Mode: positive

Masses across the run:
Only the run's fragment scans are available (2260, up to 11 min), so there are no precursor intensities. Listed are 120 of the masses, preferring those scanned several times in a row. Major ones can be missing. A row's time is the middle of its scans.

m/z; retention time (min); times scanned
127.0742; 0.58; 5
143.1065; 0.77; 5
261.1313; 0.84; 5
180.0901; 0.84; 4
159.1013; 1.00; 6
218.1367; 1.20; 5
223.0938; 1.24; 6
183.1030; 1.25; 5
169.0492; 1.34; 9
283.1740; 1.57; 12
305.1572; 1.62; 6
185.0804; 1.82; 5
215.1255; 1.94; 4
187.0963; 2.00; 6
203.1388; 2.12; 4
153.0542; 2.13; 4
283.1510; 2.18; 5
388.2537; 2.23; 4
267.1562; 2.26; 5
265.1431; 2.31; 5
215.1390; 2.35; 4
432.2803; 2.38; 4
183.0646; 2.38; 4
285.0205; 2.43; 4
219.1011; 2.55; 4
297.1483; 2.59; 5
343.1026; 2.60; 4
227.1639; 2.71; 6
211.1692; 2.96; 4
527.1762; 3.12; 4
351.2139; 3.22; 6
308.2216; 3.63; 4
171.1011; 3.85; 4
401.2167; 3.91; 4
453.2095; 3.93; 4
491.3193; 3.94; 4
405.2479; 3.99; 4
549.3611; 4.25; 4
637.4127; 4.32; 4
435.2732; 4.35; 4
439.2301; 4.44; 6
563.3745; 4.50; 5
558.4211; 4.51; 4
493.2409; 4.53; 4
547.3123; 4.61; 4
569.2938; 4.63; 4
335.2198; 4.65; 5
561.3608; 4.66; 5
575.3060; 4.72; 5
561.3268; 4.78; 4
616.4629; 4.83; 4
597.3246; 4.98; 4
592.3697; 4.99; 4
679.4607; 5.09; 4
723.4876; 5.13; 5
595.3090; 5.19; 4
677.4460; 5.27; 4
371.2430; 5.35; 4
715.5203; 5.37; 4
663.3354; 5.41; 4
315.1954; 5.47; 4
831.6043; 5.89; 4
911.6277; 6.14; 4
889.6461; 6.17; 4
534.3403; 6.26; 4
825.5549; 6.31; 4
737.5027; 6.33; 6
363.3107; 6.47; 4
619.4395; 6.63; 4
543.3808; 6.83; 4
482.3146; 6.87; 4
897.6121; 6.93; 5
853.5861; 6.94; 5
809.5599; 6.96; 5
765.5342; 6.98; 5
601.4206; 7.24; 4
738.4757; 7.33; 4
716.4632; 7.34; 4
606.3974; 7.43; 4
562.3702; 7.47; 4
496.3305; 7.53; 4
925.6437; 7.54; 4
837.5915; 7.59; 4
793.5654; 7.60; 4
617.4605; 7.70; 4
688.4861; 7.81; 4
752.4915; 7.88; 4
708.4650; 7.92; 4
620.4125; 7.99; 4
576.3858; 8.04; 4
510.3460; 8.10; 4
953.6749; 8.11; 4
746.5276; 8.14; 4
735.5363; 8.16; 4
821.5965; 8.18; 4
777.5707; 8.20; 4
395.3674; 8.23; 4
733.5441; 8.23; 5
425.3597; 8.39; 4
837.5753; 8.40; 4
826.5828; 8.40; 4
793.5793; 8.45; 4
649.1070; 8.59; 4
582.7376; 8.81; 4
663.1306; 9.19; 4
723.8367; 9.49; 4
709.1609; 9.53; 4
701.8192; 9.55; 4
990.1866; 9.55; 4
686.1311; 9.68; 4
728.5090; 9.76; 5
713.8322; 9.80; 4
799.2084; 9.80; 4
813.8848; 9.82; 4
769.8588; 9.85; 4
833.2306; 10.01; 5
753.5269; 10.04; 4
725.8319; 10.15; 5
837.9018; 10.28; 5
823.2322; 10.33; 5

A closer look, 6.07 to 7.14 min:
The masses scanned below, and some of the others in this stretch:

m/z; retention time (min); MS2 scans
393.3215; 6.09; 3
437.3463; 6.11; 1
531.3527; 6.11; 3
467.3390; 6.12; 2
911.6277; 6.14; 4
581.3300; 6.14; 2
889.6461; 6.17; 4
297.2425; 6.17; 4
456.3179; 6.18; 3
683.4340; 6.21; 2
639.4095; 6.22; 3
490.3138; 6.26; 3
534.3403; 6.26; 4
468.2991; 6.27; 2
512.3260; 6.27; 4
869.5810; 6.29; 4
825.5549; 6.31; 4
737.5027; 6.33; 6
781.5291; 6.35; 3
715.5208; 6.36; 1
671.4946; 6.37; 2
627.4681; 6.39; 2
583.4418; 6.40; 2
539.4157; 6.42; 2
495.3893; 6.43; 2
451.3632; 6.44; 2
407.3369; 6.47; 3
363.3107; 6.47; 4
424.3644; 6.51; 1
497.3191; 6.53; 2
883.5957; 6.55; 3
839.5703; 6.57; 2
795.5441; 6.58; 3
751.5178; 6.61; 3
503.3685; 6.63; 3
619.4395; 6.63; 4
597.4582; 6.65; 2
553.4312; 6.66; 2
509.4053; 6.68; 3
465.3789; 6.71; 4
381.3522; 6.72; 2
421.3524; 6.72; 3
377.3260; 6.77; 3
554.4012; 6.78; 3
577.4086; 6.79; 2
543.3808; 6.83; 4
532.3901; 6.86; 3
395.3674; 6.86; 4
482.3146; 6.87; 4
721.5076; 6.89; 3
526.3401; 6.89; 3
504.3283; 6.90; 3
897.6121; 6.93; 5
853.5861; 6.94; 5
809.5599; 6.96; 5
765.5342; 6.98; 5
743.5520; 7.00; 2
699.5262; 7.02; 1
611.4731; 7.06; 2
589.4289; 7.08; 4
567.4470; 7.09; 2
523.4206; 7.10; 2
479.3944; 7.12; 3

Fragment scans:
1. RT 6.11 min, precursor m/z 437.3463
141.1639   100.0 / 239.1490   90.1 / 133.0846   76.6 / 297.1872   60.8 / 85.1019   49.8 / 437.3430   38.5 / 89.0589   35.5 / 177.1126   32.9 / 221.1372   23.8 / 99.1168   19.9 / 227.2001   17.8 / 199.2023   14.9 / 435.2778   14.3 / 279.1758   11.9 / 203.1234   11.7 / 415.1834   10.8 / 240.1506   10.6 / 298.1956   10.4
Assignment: Likely formula C23H48O7 ([M+H]+, ion C23H49O7+). Class: Organooxygen compounds.
Structure candidates for C23H48O7 [M+H]+, most likely first:
CCCCCCCCCCOCC(C)OCCOCCOCCOCCOCCO (in silico) 16%
other 84%
Annotated peaks:
437.3430 = precursor
239.1490 = C10H23O6+
227.2001 = C14H27O2+
221.1372 = C10H21O5+
177.1126 = C8H17O4+
141.1639 = C10H21+
99.1168 = C7H15+
89.0589 = C4H9O2+
85.1019 = C6H13+

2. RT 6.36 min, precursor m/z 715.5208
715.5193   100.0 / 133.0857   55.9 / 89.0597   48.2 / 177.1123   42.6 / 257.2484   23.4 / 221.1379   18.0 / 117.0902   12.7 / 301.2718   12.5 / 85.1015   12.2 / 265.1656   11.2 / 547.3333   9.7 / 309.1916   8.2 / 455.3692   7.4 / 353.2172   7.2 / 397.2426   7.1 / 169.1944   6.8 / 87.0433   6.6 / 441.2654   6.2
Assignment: Likely formula C36H74O13 ([M+H]+, ion C36H75O13+).
Annotated peaks:
715.5193 = precursor
547.3333 = C24H51O13+
397.2426 = C18H37O9+
353.2172 = C16H33O8+
309.1916 = C14H29O7+
301.2718 = C18H37O3+
221.1379 = C10H21O5+
177.1123 = C8H17O4+
169.1944 = C12H25+
133.0857 = C6H13O3+
117.0902 = C6H13O2+
89.0597 = C4H9O2+
87.0433 = C4H7O2+
85.1015 = C6H13+

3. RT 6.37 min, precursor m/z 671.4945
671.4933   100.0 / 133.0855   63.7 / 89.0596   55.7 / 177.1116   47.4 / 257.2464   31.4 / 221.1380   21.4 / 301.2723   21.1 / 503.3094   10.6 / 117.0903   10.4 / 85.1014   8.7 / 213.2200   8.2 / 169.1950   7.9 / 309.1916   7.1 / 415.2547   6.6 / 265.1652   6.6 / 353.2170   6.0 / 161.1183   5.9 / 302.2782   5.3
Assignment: Likely formula C34H70O12 ([M+H]+, ion C34H71O12+).
Structure candidates for C34H70O12 [M+H]+, most likely first:
CCCCCCCCCCCCOCCOCCOCCOCCOCCOCCOCCOCCOCCOCCOCCO 45%
other 55%
Annotated peaks:
671.4933 = precursor
415.2547 = C18H39O10+
353.2170 = C16H33O8+
309.1916 = C14H29O7+
301.2723 = C18H37O3+
265.1652 = C12H25O6+
257.2464 = C16H33O2+
221.1380 = C10H21O5+
213.2200 = C14H29O+
177.1116 = C8H17O4+
169.1950 = C12H25+
133.0855 = C6H13O3+
117.0903 = C6H13O2+
89.0596 = C4H9O2+
85.1014 = C6H13+

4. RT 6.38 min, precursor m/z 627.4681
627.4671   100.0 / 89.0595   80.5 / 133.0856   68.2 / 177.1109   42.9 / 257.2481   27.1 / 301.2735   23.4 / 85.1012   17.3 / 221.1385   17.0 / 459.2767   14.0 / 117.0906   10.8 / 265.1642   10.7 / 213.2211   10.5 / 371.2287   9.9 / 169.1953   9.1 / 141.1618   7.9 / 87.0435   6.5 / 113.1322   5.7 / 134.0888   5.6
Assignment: Likely formula C32H66O11 ([M+H]+, ion C32H67O11+).
Structure candidates for C32H66O11 [M+H]+, most likely first:
CCCCCCCCCCCCOCCOCCOCCOCCOCCOCCOCCOCCOCCOCCO 46%
other 54%
Annotated peaks:
627.4671 = precursor
301.2735 = C18H37O3+
265.1642 = C12H25O6+
257.2481 = C16H33O2+
221.1385 = C10H21O5+
213.2211 = C14H29O+
177.1109 = C8H17O4+
169.1953 = C12H25+
133.0856 = C6H13O3+
117.0906 = C6H13O2+
113.1322 = C8H17+
89.0595 = C4H9O2+
87.0435 = C4H7O2+
85.1012 = C6H13+

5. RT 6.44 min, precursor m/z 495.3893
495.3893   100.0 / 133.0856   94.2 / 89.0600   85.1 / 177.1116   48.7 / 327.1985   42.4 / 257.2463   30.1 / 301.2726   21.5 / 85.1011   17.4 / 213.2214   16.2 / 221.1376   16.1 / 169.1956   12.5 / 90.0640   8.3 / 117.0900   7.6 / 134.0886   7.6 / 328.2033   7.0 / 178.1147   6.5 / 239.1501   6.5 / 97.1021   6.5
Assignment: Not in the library, but it fragments like Laureth-5 (CCCCCCCCCCCCOCCOCCOCCOCCOCCO) offset by +88.0524 = +C4H8O2. Ion C26H55O8+, neutral C26H54O8. Treat the relationship as a lead only.
Annotated peaks:
495.3893 = precursor
257.2463 = C16H33O2+
221.1376 = C10H21O5+
177.1116 = C8H17O4+
169.1956 = C12H25+
133.0856 = C6H13O3+
117.0900 = C6H13O2+
89.0600 = C4H9O2+
85.1011 = C6H13+

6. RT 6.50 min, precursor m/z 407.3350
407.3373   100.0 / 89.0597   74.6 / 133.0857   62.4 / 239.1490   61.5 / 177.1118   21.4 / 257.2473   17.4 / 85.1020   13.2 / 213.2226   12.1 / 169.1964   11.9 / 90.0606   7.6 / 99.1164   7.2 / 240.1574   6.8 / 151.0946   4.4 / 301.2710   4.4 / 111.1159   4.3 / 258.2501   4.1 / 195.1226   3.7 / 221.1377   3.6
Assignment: Tentative: Laureth-5 (C22H46O6, [M+H]+), CCCCCCCCCCCCOCCOCCOCCOCCOCCO, or a close isomer. Branching and double-bond position are not determined by this spectrum.
Annotated peaks:
407.3373 = precursor
239.1490 = C10H23O6+
195.1226 = C8H19O5+
111.1159 = C8H15+
99.1164 = C7H15+
85.1020 = C6H13+

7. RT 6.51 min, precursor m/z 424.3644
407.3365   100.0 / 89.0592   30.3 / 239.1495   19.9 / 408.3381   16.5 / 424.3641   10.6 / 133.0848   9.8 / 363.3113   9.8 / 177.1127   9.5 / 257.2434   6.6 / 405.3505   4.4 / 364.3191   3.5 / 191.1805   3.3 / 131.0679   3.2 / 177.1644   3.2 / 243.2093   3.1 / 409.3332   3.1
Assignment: Elutes with scan 6, and the two masses fit one molecule, C22H46O6, as [M+H]+ there and [M+NH4]+ here. Likely Laureth-5, CCCCCCCCCCCCOCCOCCOCCOCCOCCO or a close isomer (C22H46O6, [M+NH4]+).
Annotated peaks:
424.3641 = precursor
407.3365 = C22H47O6+ loss of NH3
363.3113 = C20H43O5+ loss of C2H7NO
239.1495 = C10H23O6+

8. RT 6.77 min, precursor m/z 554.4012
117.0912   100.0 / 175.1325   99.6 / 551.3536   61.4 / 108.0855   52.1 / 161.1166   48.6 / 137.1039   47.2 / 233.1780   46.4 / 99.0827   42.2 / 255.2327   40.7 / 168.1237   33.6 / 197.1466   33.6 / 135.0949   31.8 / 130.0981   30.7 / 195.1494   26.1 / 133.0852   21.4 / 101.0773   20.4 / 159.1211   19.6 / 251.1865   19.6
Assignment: Small ions: 168.1237 C7H14N5+, 117.0912 C6H13O2+.

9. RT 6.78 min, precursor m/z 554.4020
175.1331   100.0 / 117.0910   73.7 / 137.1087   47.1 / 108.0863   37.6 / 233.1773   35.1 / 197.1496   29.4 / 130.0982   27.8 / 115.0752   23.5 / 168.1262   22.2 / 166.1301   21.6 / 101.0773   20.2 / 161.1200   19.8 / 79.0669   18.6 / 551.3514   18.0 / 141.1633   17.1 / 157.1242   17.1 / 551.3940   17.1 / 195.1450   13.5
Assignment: Small ions: 141.1633 C10H21+, 117.0910 C6H13O2+, 115.0752 C6H11O2+.

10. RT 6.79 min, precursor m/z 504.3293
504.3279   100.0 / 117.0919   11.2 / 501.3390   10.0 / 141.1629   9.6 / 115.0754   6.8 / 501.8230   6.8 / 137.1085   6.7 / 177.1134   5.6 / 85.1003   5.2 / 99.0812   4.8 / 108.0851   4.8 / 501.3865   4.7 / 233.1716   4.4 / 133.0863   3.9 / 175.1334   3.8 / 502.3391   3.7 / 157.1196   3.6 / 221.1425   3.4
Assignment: Small ions: 141.1629 C10H21+, 133.0863 C6H13O3+, 115.0754 C6H11O2+, 85.1003 C6H13+.

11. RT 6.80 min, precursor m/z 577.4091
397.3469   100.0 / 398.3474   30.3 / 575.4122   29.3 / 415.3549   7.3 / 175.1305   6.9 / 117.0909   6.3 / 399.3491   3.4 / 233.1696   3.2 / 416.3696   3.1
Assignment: Likely formula C34H56O7 ([M+H]+, ion C34H57O7+). This scan alone may not settle the call.
Structure candidates for C34H56O7 [M+H]+, most likely first:
CC(C)C(C)CCC(C)C1CCC2C3CC=C4CC(OC5OC(CO)C(O)C(O)C5O)CCC4(C)C3C(=O)CC12C 9%
CC1CCC2(CC3CC4C5CCC6CC(OC7OC(CO)C(O)C(O)C7O)CCC6(C)C5CCC4(C)C3C2C)OC1 6%
CC(=O)OCC12CCC3C(CC(OC(C)=O)C4(O)CC(OC(C)=O)CCC34C)C1CCC2C(C)CCC(C)C(C)C 3%
other 82%
Annotated peaks:
415.3549 = C28H47O2+
397.3469 = C28H45O+
117.0909 = C6H13O2+

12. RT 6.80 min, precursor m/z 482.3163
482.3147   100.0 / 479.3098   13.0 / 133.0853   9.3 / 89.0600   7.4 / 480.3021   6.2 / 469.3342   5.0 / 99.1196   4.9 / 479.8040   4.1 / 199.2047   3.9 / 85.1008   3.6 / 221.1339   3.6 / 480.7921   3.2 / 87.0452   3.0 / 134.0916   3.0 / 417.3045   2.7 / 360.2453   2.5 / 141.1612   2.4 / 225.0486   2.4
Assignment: Small ions: 89.0600 C4H9O2+, 85.1008 C6H13+.

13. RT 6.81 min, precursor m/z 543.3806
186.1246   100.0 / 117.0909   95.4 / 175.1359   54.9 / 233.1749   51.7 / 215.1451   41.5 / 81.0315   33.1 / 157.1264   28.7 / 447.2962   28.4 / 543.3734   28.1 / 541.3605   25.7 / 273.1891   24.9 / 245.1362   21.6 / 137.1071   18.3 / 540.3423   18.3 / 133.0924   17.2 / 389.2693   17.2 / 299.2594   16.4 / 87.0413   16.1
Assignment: Small ions: 137.1071 C8H13N2+, 117.0909 C6H13O2+.

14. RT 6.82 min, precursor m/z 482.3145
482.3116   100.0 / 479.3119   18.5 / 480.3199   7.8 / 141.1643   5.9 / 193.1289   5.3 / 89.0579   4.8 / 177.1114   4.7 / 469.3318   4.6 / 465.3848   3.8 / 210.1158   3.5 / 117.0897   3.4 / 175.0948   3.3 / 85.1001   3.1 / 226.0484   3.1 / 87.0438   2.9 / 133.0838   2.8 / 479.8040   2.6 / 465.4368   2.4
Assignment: Small ions: 141.1643 C10H21+, 87.0438 C4H7O2+.

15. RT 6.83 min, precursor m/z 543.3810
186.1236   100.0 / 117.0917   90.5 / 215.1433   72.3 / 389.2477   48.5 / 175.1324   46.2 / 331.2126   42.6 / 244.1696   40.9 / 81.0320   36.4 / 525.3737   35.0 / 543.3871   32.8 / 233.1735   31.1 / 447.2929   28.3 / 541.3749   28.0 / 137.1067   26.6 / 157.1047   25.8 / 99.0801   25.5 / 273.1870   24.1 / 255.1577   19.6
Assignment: Small ions: 137.1067 C8H13N2+.

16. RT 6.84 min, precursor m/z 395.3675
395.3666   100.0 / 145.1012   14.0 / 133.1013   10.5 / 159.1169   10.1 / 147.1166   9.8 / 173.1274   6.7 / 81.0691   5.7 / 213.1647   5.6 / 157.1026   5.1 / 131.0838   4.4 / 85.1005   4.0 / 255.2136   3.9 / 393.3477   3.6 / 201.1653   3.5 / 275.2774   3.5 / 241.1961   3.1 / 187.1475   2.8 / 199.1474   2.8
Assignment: Best ion formula, uncertain: C29H47+.
Structure candidates, most likely first:
Ikshusterol, CCC(CCC(C)C1CCC2C3C(O)C=C4CC(O)CCC4(C)C3CCC12C)C(C)C as [M+H-2H2O]+ 19%
Stigmast-4-ene-3,6-diol, CCC(CCC(C)C1CCC2C3CC(O)C4=CC(O)CCC4(C)C3CCC12C)C(C)C as [M+H-2H2O]+ 4%
CCC(CCC(C)C1CCC2C3C=CC4=CC=CCC4(C)C3CCC12C)C(C)C as [M+H]+ 4%
other 73%
Annotated peaks:
395.3666 = precursor
199.1474 = C15H19+
187.1475 = C14H19+
159.1169 = C12H15+
147.1166 = C11H15+
145.1012 = C11H13+
133.1013 = C10H13+
85.1005 = C6H13+
81.0691 = C6H9+

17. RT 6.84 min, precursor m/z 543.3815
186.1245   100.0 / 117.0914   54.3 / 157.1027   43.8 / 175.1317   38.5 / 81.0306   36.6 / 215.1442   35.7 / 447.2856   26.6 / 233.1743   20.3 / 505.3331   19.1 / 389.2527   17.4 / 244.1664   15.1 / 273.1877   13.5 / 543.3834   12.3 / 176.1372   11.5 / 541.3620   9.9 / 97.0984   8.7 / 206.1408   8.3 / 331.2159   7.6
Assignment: Small ions: 117.0914 C6H13O2+.

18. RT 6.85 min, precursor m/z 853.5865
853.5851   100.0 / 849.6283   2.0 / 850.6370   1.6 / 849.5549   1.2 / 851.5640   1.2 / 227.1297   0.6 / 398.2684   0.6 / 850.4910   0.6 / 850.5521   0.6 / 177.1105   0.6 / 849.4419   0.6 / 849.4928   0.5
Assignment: Best ion formula, uncertain: C42H86NaO15+. Another ion of the same compound would help confirm this.

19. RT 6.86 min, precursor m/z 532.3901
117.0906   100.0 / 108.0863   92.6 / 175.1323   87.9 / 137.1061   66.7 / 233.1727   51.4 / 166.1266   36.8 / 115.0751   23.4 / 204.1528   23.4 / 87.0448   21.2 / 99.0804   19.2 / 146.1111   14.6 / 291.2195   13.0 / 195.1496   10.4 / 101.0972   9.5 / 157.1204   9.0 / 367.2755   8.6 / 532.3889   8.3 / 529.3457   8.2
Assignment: Small ions: 117.0906 C6H13O2+, 115.0751 C6H11O2+, 99.0804 C6H11O+.

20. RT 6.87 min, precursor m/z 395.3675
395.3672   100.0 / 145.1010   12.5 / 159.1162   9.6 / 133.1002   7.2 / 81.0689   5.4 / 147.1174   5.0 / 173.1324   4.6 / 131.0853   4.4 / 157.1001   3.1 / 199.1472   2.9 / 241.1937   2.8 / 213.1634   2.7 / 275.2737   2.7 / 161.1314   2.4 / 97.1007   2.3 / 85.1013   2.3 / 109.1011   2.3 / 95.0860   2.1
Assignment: Best ion formula, uncertain: C29H47+. Class: Steroids and steroid derivatives.
Structure candidates, most likely first:
Ikshusterol, CCC(CCC(C)C1CCC2C3C(O)C=C4CC(O)CCC4(C)C3CCC12C)C(C)C as [M+H-2H2O]+ 19%
Stigmast-4-ene-3,6-diol, CCC(CCC(C)C1CCC2C3CC(O)C4=CC(O)CCC4(C)C3CCC12C)C(C)C as [M+H-2H2O]+ 4%
CCC(CCC(C)C1CCC2C3C=CC4=CC=CCC4(C)C3CCC12C)C(C)C as [M+H]+ 4%
other 73%
Annotated peaks:
395.3672 = precursor
275.2737 = C20H35+
241.1937 = C18H25+
213.1634 = C16H21+
199.1472 = C15H19+
173.1324 = C13H17+
161.1314 = C12H17+
159.1162 = C12H15+
157.1001 = C12H13+
147.1174 = C11H15+
145.1010 = C11H13+
133.1002 = C10H13+
131.0853 = C10H11+
109.1011 = C8H13+
97.1007 = C7H13+
95.0860 = C7H11+
85.1013 = C6H13+
81.0689 = C6H9+

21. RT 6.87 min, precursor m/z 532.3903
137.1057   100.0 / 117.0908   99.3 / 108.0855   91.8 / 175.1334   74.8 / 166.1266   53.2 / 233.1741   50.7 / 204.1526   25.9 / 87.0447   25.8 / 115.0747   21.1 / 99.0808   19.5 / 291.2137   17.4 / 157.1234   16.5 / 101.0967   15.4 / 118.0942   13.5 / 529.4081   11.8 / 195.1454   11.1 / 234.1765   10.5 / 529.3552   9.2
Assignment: Small ions: 117.0908 C6H13O2+, 99.0808 C6H11O+.

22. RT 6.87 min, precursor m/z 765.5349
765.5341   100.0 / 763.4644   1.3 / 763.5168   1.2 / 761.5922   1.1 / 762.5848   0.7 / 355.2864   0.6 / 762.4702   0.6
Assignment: Best ion formula, uncertain: C38H78NaO13+. Another ion of the same compound would help confirm this.

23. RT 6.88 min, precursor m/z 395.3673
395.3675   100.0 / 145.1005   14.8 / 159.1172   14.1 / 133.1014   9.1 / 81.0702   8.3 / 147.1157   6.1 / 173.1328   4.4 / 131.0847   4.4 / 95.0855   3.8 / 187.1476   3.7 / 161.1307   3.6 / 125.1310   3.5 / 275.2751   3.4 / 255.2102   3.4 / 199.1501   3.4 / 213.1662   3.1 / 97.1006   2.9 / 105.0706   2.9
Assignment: Best ion formula, uncertain: C29H47+.
Structure candidates, most likely first:
Ikshusterol, CCC(CCC(C)C1CCC2C3C(O)C=C4CC(O)CCC4(C)C3CCC12C)C(C)C as [M+H-2H2O]+ 19%
Stigmast-4-ene-3,6-diol, CCC(CCC(C)C1CCC2C3CC(O)C4=CC(O)CCC4(C)C3CCC12C)C(C)C as [M+H-2H2O]+ 4%
CCC(CCC(C)C1CCC2C3C=CC4=CC=CCC4(C)C3CCC12C)C(C)C as [M+H]+ 4%
other 73%
Annotated peaks:
395.3675 = precursor
255.2102 = C19H27+
187.1476 = C14H19+
173.1328 = C13H17+
159.1172 = C12H15+
147.1157 = C11H15+
145.1005 = C11H13+
133.1014 = C10H13+
131.0847 = C10H11+
105.0706 = C8H9+
97.1006 = C7H13+
95.0855 = C7H11+
81.0702 = C6H9+

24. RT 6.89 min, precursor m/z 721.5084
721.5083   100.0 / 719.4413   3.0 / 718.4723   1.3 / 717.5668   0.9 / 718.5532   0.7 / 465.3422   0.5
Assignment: Best ion formula, uncertain: C36H74NaO12+. Another ion of the same compound would help confirm this.

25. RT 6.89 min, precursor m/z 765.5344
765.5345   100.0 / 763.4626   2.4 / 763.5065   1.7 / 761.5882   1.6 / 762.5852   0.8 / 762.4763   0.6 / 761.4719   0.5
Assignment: Best ion formula, uncertain: C38H78NaO13+. Another ion of the same compound would help confirm this.

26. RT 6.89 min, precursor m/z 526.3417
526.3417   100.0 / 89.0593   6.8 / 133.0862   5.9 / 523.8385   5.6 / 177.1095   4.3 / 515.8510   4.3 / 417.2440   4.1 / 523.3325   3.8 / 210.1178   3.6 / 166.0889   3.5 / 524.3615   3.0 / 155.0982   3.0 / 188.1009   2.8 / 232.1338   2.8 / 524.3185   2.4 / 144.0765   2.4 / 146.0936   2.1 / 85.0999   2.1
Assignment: Small ions: 144.0765 C5H10N3O2+, 133.0862 C6H13O3+, 89.0593 C4H9O2+.

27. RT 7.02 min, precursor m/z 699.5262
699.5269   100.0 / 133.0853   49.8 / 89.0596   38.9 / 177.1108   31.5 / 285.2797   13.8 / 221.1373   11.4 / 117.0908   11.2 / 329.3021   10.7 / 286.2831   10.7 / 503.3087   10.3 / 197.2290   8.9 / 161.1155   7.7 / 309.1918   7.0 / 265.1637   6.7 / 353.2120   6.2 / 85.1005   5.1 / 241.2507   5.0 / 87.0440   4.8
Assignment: Likely formula C36H74O12 ([M+H]+, ion C36H75O12+).
Structure candidates for C36H74O12 [M+H]+, most likely first:
CCCCCCCCCCCCCCOCCOCCOCCOCCOCCOCCOCCOCCOCCOCCOCCO 47%
other 53%
Annotated peaks:
699.5269 = precursor
353.2120 = C23H29O3+
265.1637 = C12H25O6+
221.1373 = C10H21O5+
177.1108 = C8H17O4+
133.0853 = C6H13O3+
117.0908 = C6H13O2+
89.0596 = C4H9O2+
87.0440 = C4H7O2+
85.1005 = C6H13+

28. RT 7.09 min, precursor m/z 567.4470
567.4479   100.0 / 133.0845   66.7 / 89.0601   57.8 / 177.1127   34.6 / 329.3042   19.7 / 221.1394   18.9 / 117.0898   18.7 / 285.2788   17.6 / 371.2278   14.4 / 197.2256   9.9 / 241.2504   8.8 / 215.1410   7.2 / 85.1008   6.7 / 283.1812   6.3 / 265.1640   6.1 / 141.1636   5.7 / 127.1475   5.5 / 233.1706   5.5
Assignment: Likely formula C30H62O9 ([M+H]+, ion C30H63O9+). This scan alone may not settle the call.
Structure candidates for C30H62O9 [M+H]+, most likely first:
CCCCCCCCCCCCCCOCCOCCOCCOCCOCCOCCOCCOCCO 32%
other 68%
Annotated peaks:
567.4479 = precursor
371.2278 = C16H35O9+
329.3042 = C20H41O3+
285.2788 = C18H37O2+
265.1640 = C12H25O6+
197.2256 = C14H29+
177.1127 = C8H17O4+
141.1636 = C10H21+
127.1475 = C9H19+
89.0601 = C4H9O2+
85.1008 = C6H13+

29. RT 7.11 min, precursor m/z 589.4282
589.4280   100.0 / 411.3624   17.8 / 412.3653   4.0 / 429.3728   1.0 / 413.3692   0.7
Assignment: Appears at about the same time as scan 28, and together they fit one molecule, C30H62O9, as [M+H]+ there and [M+Na]+ here. So this ion is probably C30H62NaO9+.

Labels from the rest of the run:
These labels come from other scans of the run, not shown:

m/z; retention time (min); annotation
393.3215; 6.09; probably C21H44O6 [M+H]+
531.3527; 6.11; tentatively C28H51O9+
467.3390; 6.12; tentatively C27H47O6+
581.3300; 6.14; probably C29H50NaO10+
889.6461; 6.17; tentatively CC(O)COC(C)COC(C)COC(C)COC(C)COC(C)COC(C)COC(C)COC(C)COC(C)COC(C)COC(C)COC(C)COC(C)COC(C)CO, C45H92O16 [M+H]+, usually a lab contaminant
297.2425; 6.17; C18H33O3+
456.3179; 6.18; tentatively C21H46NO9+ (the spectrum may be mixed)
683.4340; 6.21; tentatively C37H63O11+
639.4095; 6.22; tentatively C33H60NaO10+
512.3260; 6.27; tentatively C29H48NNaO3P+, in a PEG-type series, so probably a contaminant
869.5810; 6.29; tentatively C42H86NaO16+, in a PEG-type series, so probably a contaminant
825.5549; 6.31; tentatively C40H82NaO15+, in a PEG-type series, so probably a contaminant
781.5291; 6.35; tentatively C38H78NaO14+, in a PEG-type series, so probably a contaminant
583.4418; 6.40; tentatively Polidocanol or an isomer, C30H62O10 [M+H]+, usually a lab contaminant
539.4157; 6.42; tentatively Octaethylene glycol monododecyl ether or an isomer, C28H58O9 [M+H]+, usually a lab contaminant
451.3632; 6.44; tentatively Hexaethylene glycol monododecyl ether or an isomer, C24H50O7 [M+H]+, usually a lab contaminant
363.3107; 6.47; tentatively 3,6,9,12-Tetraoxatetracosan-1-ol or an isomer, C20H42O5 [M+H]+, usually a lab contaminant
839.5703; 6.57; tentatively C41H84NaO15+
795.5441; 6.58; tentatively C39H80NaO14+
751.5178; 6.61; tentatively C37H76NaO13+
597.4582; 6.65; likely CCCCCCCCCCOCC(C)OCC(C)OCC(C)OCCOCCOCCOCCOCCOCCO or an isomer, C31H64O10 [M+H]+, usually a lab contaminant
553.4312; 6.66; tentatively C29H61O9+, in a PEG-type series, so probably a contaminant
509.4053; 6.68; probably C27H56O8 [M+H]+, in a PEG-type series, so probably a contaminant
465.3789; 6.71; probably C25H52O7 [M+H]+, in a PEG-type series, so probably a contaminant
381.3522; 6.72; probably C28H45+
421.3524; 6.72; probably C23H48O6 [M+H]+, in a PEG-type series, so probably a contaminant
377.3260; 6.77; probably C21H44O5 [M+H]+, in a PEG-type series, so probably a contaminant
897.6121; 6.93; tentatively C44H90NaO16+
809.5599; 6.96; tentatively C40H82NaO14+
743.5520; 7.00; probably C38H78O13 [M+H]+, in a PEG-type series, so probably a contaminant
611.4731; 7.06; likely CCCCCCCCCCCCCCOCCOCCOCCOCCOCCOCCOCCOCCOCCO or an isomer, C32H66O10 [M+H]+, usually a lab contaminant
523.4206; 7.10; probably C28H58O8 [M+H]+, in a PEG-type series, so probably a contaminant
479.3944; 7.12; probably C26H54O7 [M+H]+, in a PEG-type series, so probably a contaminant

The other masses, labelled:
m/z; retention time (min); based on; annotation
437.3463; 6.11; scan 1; probably C23H48O7 [M+H]+
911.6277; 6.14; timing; probably [M+Na]+ of the molecule that gives 889.6461 (C45H92O16), usually a lab contaminant
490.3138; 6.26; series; probably a PEG-type polymer or detergent, one of a series with steps of C2H4O
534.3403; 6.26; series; probably a PEG-type polymer or detergent, one of a series with steps of C2H4O
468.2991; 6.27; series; probably a PEG-type polymer or detergent, one of a series with steps of C2H4O
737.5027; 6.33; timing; probably [M+Na]+ of the molecule that gives 715.5208 (C36H74O13), in a PEG-type series, so probably a contaminant
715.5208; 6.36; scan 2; probably C36H74O13 [M+H]+, in a PEG-type series, so probably a contaminant
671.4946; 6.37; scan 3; probably C34H70O12 [M+H]+, in a PEG-type series, so probably a contaminant
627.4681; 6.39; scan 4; probably C32H66O11 [M+H]+, in a PEG-type series, so probably a contaminant
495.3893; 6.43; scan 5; C26H55O8+, in a PEG-type series, so probably a contaminant
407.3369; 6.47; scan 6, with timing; probably [M+H]+ of the molecule that gives 424.3644 (likely Laureth-5 or an isomer), usually a lab contaminant
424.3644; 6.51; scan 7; likely Laureth-5 or an isomer, C22H46O6 [M+NH4]+, usually a lab contaminant
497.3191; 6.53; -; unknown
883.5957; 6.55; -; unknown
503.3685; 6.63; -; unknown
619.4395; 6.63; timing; probably [M+Na]+ of the molecule that gives 597.4582 (C31H64O10), usually a lab contaminant
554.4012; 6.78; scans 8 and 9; unknown
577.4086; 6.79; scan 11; probably C34H56O7 [M+H]+
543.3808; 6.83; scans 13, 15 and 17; unknown
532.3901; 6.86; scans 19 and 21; unknown
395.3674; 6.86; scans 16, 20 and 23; tentatively C29H47+
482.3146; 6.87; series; probably a PEG-type polymer or detergent, one of a series with steps of C2H4O
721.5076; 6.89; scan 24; tentatively C36H74NaO12+
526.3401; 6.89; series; probably a PEG-type polymer or detergent, one of a series with steps of C2H4O
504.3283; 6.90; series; probably a PEG-type polymer or detergent, one of a series with steps of C2H4O
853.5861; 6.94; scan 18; tentatively C42H86NaO15+
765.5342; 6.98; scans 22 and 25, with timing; probably [M+Na]+ of the molecule that gives 743.5520 (C38H78O13), in a PEG-type series, so probably a contaminant
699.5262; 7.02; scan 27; probably C36H74O12 [M+H]+, in a PEG-type series, so probably a contaminant
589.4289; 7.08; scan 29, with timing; probably [M+Na]+ of the molecule that gives 567.4470 (C30H62O9), in a PEG-type series, so probably a contaminant
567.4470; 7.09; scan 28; probably C30H62O9 [M+H]+, in a PEG-type series, so probably a contaminant

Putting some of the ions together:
- At 6.17 min, 2 masses probably come from one molecule, tentatively CC(O)COC(C)COC(C)COC(C)COC(C)COC(C)COC(C)COC(C)COC(C)COC(C)COC(C)COC(C)COC(C)COC(C)COC(C)CO (C45H92O16), usually a lab contaminant: 889.6461 [M+H]+ and 911.6277 [M+Na]+.
- At 6.36 min, 2 masses probably come from one molecule, C36H74O13, in a PEG-type series, so probably a contaminant: 715.5208 [M+H]+ and 737.5027 [M+Na]+.
- At 6.51 min, 2 masses probably come from one molecule, likely Laureth-5 or an isomer (C22H46O6), usually a lab contaminant: 424.3644 [M+NH4]+ and 407.3369 [M+H]+.
- At 6.65 min, 2 masses probably come from one molecule, likely CCCCCCCCCCOCC(C)OCC(C)OCC(C)OCCOCCOCCOCCOCCOCCO or an isomer (C31H64O10), usually a lab contaminant: 597.4582 [M+H]+ and 619.4395 [M+Na]+.
- At 7.00 min, 2 masses probably come from one molecule, C38H78O13, in a PEG-type series, so probably a contaminant: 743.5520 [M+H]+ and 765.5342 [M+Na]+.
- At 7.09 min, 2 masses probably come from one molecule, C30H62O9, in a PEG-type series, so probably a contaminant: 567.4470 [M+H]+ and 589.4289 [M+Na]+.